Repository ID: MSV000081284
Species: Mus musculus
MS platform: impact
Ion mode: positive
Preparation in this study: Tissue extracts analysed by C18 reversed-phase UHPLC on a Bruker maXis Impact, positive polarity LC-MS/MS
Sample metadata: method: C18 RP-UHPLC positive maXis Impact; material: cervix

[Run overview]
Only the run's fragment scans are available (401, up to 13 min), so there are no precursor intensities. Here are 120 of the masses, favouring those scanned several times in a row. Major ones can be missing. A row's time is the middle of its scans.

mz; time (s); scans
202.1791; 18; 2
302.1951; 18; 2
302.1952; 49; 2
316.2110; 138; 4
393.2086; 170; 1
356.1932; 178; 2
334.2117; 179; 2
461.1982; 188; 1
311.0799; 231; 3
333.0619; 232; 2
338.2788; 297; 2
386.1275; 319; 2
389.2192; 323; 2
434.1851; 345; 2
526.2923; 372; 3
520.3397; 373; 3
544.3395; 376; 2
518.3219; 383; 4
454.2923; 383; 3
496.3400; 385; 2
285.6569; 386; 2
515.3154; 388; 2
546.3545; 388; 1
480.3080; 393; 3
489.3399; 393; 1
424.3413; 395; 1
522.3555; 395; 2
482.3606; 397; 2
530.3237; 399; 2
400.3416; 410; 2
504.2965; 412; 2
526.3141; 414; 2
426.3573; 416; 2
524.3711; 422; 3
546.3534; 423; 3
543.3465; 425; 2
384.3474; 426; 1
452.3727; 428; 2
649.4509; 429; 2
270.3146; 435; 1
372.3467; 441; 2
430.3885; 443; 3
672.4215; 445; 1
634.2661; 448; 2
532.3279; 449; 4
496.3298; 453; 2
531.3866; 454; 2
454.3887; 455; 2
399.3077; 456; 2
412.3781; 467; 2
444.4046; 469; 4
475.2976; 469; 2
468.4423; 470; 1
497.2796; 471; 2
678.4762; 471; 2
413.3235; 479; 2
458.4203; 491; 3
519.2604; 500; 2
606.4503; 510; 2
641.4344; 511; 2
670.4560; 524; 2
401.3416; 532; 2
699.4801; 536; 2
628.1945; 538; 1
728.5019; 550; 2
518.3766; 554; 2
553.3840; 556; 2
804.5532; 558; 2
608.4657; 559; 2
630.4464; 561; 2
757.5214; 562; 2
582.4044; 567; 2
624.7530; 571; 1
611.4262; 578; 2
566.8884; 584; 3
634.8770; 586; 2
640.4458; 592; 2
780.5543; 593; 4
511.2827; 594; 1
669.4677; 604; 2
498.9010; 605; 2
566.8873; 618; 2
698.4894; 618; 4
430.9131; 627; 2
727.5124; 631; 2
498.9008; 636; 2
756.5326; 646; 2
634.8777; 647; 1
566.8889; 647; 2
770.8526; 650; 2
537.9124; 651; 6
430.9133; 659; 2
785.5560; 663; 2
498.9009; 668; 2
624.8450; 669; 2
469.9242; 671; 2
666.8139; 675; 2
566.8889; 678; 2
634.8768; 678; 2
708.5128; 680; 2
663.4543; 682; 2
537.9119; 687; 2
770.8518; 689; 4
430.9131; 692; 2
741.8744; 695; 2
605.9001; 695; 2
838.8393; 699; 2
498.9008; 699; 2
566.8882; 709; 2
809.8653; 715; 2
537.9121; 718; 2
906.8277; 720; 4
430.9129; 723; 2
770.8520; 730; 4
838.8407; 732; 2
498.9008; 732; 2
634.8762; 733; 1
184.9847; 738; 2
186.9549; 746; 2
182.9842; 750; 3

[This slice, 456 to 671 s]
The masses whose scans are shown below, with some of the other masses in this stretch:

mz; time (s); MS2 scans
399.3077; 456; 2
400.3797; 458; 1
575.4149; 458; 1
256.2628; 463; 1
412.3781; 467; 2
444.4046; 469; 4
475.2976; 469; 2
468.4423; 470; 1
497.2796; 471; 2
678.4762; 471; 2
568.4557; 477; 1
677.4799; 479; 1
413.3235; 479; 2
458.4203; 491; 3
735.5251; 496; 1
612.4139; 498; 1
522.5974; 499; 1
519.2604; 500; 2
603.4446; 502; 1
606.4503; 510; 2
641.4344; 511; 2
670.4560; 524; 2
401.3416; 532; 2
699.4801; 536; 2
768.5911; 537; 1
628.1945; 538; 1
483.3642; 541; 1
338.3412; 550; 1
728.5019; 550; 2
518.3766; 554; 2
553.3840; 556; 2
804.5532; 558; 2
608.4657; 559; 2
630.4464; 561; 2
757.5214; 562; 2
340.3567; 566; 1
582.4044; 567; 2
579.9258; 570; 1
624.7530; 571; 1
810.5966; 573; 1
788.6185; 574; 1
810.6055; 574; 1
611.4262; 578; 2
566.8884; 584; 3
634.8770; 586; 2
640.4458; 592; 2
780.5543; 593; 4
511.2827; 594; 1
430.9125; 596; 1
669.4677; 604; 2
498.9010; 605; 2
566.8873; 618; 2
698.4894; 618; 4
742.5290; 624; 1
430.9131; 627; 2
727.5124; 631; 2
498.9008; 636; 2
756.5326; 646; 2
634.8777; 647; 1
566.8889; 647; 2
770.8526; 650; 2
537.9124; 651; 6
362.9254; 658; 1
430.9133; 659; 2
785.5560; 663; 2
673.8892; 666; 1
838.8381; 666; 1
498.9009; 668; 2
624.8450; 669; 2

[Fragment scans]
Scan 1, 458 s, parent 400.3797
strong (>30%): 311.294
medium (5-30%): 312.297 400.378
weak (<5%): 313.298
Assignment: Tentatively 2-hydroxyethyl-dimethyl-(2-octadecanoyloxyethyl)azanium, CCCCCCCCCCCCCCCCCC(=O)OCC[N+](C)(C)CCO or a related isomer (C24H50NO3, [M]+).
Peaks:
400.378 C24H50NO3+ precursor
311.294 C20H39O2+

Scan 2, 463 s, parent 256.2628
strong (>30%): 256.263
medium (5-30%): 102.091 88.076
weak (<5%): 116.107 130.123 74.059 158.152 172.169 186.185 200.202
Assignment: [M+H]+ of C16H33NO; probably amylamine-C11:0, CCCCCCCCCCC(=O)NCCCCC or a near isomer. Class: Fatty Acyls.
Peaks:
256.263 C16H34NO+ precursor
186.185 C11H24NO+
172.169 C10H22NO+
130.123 C7H16NO+
116.107 C6H14NO+
102.091 C5H12NO+
88.076 C4H10NO+
74.059 C3H8NO+

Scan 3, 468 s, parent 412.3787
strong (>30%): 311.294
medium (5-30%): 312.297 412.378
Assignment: Tentative composition C25H50NO3+.
Peaks:
412.378 C25H50NO3+ precursor
311.294 C20H39O2+
Chance of each structure for C25H50NO3 [M]+:
2-(4-methylmorpholin-4-ium-4-yl)ethyl octadecanoate, CCCCCCCCCCCCCCCCCC(=O)OCC[N+]1(C)CCOCC1 (0.24)
none of these (0.76)

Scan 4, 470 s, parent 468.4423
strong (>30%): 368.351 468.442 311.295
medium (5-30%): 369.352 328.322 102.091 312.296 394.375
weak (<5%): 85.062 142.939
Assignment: Tentatively CCCCCCCCCCCCCCCCCC(=O)OCCN1C(C)(C)CC(O)CC1(C)C or a related isomer (C29H57NO3, [M+H]+). Class: Fatty Acyls.
Peaks:
468.442 C29H58NO3+ precursor
368.351 C23H46NO2+
328.322 C20H42NO2+
311.295 C20H39O2+
102.091 C5H12NO+

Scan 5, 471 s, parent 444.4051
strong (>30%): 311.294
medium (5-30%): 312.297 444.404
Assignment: Tentative composition C26H54NO4+.
Peaks:
444.404 C26H54NO4+ precursor
311.294 C20H39O2+
Chance of each structure for C26H54NO4 [M]+:
CCCCCCCCCCCCCCCCCC(=O)OCC[N+](C)(C)CCOCCO (in silico) (0.11)
none of these (0.89)

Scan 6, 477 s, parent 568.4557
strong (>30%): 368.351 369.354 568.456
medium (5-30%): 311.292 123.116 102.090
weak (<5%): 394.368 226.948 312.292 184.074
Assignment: C33H62NO6+; most likely C33H61NO6 as [M+H]+. No structure assigned.
Peaks:
568.456 C33H62NO6+ precursor
394.368 C25H48NO2+
368.351 C23H46NO2+
311.292 C20H39O2+
123.116 C9H15+
Chance of each structure for C33H61NO6 [M+H]+:
CCCCCCCCCCCCCCCCCC(=O)OCCN1C(C)(C)CC(OC(=O)CCC(=O)O)CC1(C)C (in silico) (0.21)
none of these (0.79)

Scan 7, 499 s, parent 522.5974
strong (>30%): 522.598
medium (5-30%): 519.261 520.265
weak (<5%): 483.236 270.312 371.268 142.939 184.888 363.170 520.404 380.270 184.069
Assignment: Tentative composition C36H76N+. This scan alone may not settle the call.

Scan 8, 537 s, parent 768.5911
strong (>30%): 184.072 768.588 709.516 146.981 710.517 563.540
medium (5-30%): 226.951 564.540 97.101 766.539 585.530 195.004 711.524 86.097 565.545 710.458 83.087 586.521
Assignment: Likely the lipid PC O-36:4 (C44H82NO7P, [M+H]+). This scan alone may not settle the call.
Peaks:
768.588 C44H83NO7P+ precursor
709.516 C41H74O7P+
563.540 C37H71O3+
184.072 C5H15NO4P+
97.101 C7H13+

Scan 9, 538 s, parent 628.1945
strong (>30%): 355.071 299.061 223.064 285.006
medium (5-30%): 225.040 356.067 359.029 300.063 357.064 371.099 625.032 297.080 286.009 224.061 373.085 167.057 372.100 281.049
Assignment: Reads as siloxane background ion.

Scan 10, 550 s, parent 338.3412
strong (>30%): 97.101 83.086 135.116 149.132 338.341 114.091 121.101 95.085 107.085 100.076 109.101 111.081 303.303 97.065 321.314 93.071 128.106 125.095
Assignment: C22H44NO+; most likely C22H43NO as [M+H]+. No structure assigned. Class: Fatty Acyls.
Peaks:
338.341 C22H44NO+ precursor
321.314 C22H41O+
303.303 C22H39+
149.132 C11H17+
135.116 C10H15+
128.106 C7H14NO+
125.095 C8H13O+
121.101 C9H13+
114.091 C6H12NO+
111.081 C7H11O+
109.101 C8H13+
107.085 C8H11+
100.076 C5H10NO+
97.101 C7H13+
97.065 C6H9O+
95.085 C7H11+
93.071 C7H9+
83.086 C6H11+

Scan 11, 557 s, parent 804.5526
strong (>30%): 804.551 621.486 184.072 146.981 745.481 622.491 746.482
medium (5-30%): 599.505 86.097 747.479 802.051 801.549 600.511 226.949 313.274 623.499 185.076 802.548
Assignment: Tentatively the lipid PC 36:4 (C44H80NO8P, [M+Na]+).
Peaks:
804.551 C44H80NNaO8P+ precursor
747.479 C40H71NNaO8P+•
746.482 C41H72NaO8P+•
313.274 C19H37O3+
146.981 C2H5NaO4P+

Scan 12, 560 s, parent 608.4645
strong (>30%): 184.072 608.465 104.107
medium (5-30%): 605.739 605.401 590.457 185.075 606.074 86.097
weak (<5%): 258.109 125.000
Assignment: Level 3: LPC 24:0 | C32H66NO7P | [M+H]+.
Peaks:
608.465 C32H67NO7P+ precursor
184.072 C5H15NO4P+
104.107 C5H14NO+
86.097 C5H12N+

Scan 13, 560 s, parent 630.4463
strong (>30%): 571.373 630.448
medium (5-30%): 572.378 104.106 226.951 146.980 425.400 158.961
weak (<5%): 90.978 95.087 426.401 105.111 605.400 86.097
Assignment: Elutes with scan 12, and together they fit one molecule, C32H66NO7P, as [M+H]+ there and [M+Na]+ here. Likely the lipid LPC 24:0 (C32H66NO7P, [M+Na]+).
Peaks:
630.448 C32H66NNaO7P+ precursor
571.373 C29H57NaO7P+
104.106 C5H14NO+

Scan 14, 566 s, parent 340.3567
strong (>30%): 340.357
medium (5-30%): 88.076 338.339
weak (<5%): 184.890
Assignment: Tentative composition C22H46NO+.
Peaks:
340.357 C22H46NO+ precursor
88.076 C4H10NO+
Chance of each structure for C22H45NO [M+H]+:
Docosanamide, CCCCCCCCCCCCCCCCCCCCCC(N)=O (0.16)
none of these (0.84)

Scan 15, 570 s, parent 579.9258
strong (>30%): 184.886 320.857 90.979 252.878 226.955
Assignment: Reads as inorganic or metal-containing ion.

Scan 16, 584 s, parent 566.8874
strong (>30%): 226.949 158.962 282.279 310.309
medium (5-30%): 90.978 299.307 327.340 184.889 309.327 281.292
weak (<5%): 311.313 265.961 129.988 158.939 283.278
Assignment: Reads as salt cluster ion.

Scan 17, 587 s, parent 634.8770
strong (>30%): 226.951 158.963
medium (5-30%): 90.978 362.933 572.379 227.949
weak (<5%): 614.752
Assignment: Reads as salt cluster ion.

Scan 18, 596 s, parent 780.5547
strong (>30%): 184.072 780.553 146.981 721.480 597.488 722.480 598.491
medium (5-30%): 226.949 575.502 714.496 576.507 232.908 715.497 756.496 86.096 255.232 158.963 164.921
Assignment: Tentatively the lipid PC 36:5 (C44H78NO8P, [M+H]+).
Peaks:
780.553 C44H79NO8P+ precursor
721.480 C41H70O8P+
714.496 C43H71O6P+•
597.488 C39H65O4+
575.502 C37H67O4+
255.232 C16H31O2+
184.072 C5H15NO4P+
86.096 C5H12N+

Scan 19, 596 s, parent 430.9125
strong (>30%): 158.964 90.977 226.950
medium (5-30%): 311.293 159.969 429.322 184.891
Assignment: Reads as salt cluster ion.

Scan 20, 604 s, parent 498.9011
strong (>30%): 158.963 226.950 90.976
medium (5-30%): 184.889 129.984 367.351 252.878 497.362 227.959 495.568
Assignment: Reads as salt cluster ion.

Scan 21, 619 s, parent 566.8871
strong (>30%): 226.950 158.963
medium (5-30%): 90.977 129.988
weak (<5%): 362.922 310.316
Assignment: Reads as salt cluster ion.

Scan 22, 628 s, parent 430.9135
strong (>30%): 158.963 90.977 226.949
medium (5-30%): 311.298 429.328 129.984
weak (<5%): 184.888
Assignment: Reads as salt cluster ion.

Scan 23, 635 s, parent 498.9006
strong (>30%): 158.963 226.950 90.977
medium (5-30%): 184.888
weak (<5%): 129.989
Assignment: Reads as salt cluster ion.

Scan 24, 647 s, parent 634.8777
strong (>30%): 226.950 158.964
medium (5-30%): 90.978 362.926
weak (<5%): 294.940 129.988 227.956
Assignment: Reads as salt cluster ion.

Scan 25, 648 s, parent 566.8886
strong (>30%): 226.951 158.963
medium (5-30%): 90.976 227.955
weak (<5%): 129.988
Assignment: Reads as salt cluster ion.

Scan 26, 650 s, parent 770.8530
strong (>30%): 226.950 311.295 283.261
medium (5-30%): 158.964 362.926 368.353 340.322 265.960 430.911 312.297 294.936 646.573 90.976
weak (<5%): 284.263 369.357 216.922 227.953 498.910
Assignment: Reads as salt cluster ion. This scan alone may not settle the call.

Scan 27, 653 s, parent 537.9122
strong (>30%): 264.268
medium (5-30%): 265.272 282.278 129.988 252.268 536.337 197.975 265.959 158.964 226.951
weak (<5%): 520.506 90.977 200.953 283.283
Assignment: Reads as inorganic or metal-containing ion. This scan alone may not settle the call.

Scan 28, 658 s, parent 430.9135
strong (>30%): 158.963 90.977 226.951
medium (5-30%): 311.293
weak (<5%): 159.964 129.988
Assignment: Reads as salt cluster ion.

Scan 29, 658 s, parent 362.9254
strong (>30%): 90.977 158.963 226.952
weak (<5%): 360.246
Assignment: Reads as salt cluster ion.

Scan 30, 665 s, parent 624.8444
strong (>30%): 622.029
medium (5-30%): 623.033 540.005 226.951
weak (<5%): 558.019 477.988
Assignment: Reads as inorganic or metal-containing ion. This scan alone may not settle the call.

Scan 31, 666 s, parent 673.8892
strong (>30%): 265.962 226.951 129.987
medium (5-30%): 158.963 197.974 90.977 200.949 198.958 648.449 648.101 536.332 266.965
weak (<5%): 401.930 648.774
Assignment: Reads as inorganic or metal-containing ion.

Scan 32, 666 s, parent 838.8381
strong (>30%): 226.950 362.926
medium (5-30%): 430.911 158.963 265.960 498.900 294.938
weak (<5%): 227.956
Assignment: Reads as salt cluster ion.

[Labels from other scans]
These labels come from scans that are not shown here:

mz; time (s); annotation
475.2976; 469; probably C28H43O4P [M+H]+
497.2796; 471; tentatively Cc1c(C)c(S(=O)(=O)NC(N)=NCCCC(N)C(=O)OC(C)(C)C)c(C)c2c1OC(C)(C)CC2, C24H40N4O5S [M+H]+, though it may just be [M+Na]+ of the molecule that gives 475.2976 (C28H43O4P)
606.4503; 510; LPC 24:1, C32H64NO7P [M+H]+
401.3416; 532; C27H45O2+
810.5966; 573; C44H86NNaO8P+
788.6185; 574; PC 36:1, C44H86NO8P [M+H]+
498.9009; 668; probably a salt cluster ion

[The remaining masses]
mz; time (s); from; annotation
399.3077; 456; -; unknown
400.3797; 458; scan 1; tentatively 2-hydroxyethyl-dimethyl-(2-octadecanoyloxyethyl)azanium or an isomer, C24H50NO3 [M]+, usually a lab contaminant
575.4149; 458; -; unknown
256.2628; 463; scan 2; likely amylamine-C11:0 or an isomer, C16H33NO [M+H]+
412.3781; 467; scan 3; tentatively C25H50NO3+
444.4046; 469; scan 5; tentatively C26H54NO4+
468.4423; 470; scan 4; tentatively CCCCCCCCCCCCCCCCCC(=O)OCCN1C(C)(C)CC(O)CC1(C)C or an isomer, C29H57NO3 [M+H]+, usually a lab contaminant
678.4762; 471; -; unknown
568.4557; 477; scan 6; probably C33H61NO6 [M+H]+
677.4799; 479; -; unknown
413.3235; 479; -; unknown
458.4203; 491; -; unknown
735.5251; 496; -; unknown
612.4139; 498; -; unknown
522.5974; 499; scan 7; tentatively C36H76N+
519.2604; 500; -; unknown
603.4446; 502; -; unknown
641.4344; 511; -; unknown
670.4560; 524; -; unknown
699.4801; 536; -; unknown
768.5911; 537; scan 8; likely PC O-36:4, C44H82NO7P [M+H]+
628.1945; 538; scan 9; probably a siloxane background ion
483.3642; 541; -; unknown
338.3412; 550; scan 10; probably C22H43NO [M+H]+
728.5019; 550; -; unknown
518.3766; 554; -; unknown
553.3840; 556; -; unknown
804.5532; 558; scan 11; tentatively PC 36:4, C44H80NO8P [M+Na]+
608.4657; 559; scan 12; LPC 24:0, C32H66NO7P [M+H]+
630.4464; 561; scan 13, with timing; probably [M+Na]+ of the molecule that gives 608.4657 (LPC 24:0)
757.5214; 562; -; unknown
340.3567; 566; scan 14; tentatively C22H46NO+
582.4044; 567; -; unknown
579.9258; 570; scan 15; probably an inorganic or metal-containing ion
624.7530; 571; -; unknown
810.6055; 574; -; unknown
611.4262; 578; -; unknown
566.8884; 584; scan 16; probably a salt cluster ion
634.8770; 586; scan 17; probably a salt cluster ion
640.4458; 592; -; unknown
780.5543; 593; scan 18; tentatively PC 36:5, C44H78NO8P [M+H]+
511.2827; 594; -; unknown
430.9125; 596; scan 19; probably a salt cluster ion
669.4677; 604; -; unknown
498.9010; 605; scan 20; probably a salt cluster ion
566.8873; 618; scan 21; probably a salt cluster ion
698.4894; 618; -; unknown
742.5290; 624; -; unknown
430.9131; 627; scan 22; probably a salt cluster ion
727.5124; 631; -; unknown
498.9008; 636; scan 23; probably a salt cluster ion
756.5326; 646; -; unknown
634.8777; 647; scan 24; probably a salt cluster ion
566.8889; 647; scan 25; probably a salt cluster ion
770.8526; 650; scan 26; probably a salt cluster ion
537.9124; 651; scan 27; probably an inorganic or metal-containing ion
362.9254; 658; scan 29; probably a salt cluster ion
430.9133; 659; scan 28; probably a salt cluster ion
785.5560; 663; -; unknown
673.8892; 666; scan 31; probably an inorganic or metal-containing ion
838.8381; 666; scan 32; probably a salt cluster ion
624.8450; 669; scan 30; probably an inorganic or metal-containing ion

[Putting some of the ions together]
- At 559 s, 2 masses probably come from one molecule, LPC 24:0 (C32H66NO7P): 608.4657 [M+H]+ and 630.4464 [M+Na]+.